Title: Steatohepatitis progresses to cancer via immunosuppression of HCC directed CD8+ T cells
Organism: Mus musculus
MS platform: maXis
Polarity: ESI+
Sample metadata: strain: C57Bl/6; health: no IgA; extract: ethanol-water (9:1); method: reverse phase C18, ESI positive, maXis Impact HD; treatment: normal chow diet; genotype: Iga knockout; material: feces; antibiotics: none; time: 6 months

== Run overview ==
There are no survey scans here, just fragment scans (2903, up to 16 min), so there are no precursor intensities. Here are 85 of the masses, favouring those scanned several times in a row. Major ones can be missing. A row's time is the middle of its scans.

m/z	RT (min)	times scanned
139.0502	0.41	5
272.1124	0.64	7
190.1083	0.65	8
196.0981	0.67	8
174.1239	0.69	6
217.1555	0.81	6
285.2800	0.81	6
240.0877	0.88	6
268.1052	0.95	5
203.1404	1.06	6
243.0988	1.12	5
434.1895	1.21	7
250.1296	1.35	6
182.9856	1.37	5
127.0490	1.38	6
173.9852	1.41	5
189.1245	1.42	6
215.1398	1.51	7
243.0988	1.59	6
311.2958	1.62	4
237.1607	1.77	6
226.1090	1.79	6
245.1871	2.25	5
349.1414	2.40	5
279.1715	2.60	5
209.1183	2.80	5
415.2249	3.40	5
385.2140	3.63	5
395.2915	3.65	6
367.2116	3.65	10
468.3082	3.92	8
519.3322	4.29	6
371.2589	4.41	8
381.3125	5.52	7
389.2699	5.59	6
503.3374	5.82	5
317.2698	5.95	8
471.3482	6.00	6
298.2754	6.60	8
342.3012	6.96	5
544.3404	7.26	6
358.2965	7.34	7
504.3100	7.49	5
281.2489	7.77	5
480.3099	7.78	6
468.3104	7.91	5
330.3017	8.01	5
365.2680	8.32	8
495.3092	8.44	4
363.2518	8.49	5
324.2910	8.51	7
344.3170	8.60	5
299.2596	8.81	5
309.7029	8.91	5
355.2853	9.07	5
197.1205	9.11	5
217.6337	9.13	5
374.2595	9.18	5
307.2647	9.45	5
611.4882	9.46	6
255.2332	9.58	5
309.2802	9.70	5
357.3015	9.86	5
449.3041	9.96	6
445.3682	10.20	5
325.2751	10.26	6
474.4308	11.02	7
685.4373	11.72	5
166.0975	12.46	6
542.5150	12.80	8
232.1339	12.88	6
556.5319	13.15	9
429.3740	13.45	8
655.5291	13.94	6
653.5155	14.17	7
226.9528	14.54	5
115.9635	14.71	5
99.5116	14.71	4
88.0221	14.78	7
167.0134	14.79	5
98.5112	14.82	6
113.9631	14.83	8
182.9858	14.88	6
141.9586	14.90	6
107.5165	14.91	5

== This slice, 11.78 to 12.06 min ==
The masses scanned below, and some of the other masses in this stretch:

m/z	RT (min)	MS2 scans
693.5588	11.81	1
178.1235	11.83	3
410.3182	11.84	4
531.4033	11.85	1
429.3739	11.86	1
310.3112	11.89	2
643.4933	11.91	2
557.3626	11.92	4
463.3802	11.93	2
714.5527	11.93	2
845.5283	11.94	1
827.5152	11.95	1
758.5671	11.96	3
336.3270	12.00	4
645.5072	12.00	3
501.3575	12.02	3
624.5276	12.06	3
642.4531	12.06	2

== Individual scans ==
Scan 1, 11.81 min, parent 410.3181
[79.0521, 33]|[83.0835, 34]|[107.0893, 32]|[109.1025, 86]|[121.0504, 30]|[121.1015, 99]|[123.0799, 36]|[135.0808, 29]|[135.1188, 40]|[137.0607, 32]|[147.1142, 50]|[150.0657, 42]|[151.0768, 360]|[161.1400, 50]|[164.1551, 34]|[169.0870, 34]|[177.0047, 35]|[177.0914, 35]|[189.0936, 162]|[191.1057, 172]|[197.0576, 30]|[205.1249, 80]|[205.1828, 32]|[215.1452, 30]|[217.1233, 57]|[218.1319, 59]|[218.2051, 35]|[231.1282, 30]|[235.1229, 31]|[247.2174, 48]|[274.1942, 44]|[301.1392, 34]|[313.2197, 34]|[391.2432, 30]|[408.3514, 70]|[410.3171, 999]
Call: Low-mass fragments fit 161.1400 C6H17N4O+, 135.0808 C9H11O+, 121.1015 C9H13+.

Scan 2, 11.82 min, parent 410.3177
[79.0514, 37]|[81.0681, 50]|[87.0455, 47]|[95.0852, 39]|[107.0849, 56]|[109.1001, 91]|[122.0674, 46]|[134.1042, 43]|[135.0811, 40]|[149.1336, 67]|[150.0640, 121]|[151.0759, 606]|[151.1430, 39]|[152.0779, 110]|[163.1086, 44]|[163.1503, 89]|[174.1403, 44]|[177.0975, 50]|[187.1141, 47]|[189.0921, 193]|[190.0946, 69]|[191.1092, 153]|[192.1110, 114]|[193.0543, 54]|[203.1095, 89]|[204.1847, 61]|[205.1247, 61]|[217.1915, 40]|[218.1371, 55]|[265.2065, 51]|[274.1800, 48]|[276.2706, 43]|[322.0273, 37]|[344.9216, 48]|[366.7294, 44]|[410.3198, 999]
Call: Low-mass fragments fit 107.0849 C8H11+, 95.0852 C7H11+.

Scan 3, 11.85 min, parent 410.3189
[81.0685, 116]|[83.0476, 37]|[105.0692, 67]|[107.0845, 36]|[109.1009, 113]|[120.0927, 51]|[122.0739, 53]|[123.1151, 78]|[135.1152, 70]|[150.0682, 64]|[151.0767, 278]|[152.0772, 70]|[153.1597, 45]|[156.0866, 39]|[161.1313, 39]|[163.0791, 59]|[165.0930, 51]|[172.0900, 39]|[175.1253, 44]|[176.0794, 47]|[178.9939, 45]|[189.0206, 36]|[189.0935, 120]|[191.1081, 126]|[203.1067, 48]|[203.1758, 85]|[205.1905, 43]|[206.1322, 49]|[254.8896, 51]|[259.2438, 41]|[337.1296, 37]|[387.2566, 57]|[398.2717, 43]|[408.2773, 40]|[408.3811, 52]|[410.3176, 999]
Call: Low-mass fragments fit 109.1009 C8H13+, 105.0692 C8H9+.

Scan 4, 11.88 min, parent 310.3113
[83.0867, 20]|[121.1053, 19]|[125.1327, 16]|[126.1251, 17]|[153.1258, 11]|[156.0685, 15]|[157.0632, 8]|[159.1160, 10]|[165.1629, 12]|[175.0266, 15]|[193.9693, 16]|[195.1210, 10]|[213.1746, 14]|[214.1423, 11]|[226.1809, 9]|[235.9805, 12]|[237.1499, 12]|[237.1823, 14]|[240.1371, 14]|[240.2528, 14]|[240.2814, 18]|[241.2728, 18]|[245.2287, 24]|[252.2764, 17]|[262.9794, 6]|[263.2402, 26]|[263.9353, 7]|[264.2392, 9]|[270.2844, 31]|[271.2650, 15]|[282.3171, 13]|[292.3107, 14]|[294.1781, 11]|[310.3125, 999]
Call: Low-mass fragments fit 165.1629 C12H21+, 125.1327 C9H17+.

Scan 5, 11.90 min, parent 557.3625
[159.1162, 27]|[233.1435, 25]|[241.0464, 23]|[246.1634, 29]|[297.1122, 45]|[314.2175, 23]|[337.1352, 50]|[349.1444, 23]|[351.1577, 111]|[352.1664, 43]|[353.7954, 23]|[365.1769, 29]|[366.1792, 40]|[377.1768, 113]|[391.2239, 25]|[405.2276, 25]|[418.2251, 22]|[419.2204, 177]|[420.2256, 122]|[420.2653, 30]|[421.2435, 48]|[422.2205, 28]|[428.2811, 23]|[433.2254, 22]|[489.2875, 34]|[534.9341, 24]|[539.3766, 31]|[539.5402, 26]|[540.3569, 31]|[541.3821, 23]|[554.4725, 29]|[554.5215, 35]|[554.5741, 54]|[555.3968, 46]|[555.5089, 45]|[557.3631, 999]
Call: Low-mass fragments fit 159.1162 C12H15+.

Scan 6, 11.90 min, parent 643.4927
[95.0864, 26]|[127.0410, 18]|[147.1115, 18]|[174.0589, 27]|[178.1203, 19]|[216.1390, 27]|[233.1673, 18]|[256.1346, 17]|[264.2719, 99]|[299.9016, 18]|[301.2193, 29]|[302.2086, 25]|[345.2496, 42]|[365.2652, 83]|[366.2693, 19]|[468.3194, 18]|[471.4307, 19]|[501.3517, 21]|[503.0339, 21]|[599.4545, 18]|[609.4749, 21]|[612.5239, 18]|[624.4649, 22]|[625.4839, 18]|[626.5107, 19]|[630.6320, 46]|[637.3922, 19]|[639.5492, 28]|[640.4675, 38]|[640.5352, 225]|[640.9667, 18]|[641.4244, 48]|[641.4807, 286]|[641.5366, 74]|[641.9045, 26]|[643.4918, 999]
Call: Ion formula probably C38H68NaO6+. A better scan would help confirm this.

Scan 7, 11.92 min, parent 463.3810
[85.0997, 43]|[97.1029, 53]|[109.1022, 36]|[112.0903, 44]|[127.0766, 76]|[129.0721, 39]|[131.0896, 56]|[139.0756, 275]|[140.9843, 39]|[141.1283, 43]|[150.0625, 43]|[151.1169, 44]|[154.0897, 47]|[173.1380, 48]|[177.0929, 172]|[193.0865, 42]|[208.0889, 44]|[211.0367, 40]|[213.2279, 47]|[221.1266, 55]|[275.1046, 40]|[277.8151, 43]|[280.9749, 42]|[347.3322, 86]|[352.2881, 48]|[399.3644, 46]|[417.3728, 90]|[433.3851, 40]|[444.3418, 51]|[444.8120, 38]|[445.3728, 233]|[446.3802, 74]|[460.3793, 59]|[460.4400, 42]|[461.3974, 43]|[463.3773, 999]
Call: The ion is C29H51O4+. A better scan would help confirm this.

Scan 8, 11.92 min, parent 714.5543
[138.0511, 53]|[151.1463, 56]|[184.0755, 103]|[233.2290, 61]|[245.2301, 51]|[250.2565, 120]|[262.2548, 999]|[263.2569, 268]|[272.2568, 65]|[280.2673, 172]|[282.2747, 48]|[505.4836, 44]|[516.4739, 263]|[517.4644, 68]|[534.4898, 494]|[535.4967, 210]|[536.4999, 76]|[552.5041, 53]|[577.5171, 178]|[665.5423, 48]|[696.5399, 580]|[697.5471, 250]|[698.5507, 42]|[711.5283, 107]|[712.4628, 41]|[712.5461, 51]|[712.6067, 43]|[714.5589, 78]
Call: The ion is C40H76NO9+.

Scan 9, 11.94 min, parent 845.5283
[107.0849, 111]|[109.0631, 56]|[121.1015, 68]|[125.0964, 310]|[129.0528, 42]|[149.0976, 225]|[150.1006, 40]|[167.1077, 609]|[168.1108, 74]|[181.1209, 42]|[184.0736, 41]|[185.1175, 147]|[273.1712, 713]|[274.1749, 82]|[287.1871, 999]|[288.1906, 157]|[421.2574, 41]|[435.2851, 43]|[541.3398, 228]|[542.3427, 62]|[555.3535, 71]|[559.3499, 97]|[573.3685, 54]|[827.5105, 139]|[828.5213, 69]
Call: Low-mass fragments fit 125.0964 C8H13O+, 121.1015 C9H13+, 107.0849 C8H11+.

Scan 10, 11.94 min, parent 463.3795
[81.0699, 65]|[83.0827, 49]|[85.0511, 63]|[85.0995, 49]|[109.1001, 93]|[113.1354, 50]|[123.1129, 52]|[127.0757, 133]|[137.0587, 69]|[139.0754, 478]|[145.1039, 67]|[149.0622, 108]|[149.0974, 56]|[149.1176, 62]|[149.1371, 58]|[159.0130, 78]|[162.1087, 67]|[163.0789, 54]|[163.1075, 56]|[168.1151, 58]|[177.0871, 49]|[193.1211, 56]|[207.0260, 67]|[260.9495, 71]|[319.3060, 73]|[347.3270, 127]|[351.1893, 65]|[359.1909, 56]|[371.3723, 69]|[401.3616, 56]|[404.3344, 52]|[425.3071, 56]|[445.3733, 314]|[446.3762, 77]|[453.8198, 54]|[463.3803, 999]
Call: Low-mass fragments fit 163.1075 C6H15N2O3+, 149.1176 C7H17O3+, 127.0757 C7H11O2+, 81.0699 C6H9+.

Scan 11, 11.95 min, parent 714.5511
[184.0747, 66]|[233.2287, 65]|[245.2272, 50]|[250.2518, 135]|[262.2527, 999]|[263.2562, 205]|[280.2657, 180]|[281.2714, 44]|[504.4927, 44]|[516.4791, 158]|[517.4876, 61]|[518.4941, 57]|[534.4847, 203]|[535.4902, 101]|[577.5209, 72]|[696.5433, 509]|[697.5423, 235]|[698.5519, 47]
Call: A weak lead: HexCer 34:2;O3, C40H75NO9, [M+H]+.

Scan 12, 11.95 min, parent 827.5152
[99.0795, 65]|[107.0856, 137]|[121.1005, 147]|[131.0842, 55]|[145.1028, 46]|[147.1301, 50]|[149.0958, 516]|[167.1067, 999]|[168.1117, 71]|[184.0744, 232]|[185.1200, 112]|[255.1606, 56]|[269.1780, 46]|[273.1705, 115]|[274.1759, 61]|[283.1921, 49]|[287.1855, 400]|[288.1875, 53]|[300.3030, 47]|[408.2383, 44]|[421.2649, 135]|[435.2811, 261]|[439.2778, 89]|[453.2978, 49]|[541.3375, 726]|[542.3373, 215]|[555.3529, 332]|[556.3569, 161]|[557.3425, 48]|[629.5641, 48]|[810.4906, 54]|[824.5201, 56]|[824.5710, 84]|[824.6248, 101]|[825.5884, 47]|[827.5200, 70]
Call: Low-mass fragments fit 167.1067 C10H15O2+, 149.0958 C10H13O+, 121.1005 C9H13+, 107.0856 C8H11+.

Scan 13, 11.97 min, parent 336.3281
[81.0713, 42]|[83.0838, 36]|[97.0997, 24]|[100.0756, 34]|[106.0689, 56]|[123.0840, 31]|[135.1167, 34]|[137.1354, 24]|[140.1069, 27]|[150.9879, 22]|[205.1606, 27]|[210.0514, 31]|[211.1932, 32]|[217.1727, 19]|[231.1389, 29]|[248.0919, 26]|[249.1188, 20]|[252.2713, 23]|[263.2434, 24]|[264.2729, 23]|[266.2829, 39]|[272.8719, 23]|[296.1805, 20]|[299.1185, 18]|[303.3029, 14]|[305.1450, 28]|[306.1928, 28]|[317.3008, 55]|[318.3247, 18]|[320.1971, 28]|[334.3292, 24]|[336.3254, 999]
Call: Ion formula probably C22H42NO+. A better scan would help confirm this.

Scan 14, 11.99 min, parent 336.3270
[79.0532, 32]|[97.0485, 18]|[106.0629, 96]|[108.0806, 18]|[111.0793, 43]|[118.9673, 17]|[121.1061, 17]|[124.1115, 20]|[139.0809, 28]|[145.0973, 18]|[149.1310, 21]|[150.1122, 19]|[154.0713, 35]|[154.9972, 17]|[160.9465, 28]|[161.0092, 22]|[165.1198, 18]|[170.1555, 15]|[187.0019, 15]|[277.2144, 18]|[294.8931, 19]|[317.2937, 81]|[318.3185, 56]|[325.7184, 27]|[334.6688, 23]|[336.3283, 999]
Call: Low-mass fragments fit 124.1115 C8H14N+, 108.0806 C7H10N+.

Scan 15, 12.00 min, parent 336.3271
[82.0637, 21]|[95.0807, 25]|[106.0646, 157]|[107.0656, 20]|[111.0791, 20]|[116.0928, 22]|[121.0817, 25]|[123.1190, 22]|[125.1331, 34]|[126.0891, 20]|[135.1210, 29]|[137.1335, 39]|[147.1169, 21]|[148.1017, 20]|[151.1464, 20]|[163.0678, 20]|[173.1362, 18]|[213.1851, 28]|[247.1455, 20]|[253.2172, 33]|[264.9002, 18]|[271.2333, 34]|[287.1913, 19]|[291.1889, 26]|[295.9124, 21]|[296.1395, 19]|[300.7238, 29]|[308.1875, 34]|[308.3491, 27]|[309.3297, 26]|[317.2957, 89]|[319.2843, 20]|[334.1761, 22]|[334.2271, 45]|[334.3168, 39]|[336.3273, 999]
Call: Ion formula probably C22H42NO+. A better scan would help confirm this.

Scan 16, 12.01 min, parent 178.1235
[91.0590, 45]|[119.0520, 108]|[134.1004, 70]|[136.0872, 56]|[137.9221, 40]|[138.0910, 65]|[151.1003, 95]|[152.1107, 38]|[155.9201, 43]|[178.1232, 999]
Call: Ion formula probably C11H16NO+.

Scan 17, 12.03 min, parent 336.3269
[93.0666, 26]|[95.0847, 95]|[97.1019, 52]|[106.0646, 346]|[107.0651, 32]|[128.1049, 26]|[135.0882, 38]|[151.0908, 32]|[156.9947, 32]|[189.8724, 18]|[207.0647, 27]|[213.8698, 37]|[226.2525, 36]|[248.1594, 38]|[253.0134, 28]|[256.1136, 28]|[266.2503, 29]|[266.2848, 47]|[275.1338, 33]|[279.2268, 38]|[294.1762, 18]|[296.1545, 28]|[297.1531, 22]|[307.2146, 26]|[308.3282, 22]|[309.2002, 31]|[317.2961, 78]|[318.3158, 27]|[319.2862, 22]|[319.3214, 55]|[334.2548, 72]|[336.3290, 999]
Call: Candidate ion formulas, none certain: C22H42NO+ 0.87. The first would be C22H41NO as [M+H]+. If C22H42NO+: fragment formulas: 318.3158 C22H40N+, 266.2848 C18H36N+, 226.2525 C15H32N+, 106.0646 C7H8N+, 97.1019 C7H13+, 95.0847 C7H11+.

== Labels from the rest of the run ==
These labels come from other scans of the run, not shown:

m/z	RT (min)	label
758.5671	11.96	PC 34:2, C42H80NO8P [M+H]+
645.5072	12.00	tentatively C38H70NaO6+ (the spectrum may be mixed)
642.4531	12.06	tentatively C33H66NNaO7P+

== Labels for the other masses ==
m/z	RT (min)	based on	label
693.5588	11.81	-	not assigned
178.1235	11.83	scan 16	tentatively C11H16NO+
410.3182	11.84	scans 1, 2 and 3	not assigned
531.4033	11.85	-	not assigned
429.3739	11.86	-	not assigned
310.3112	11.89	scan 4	not assigned
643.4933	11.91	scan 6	tentatively C38H68NaO6+
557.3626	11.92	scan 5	not assigned
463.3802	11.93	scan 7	probably C29H51O4+
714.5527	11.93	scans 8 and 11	tentatively HexCer 34:2;O3, C40H75NO9 [M+H]+
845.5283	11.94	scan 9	not assigned
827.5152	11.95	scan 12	not assigned
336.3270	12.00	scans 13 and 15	tentatively C22H42NO+
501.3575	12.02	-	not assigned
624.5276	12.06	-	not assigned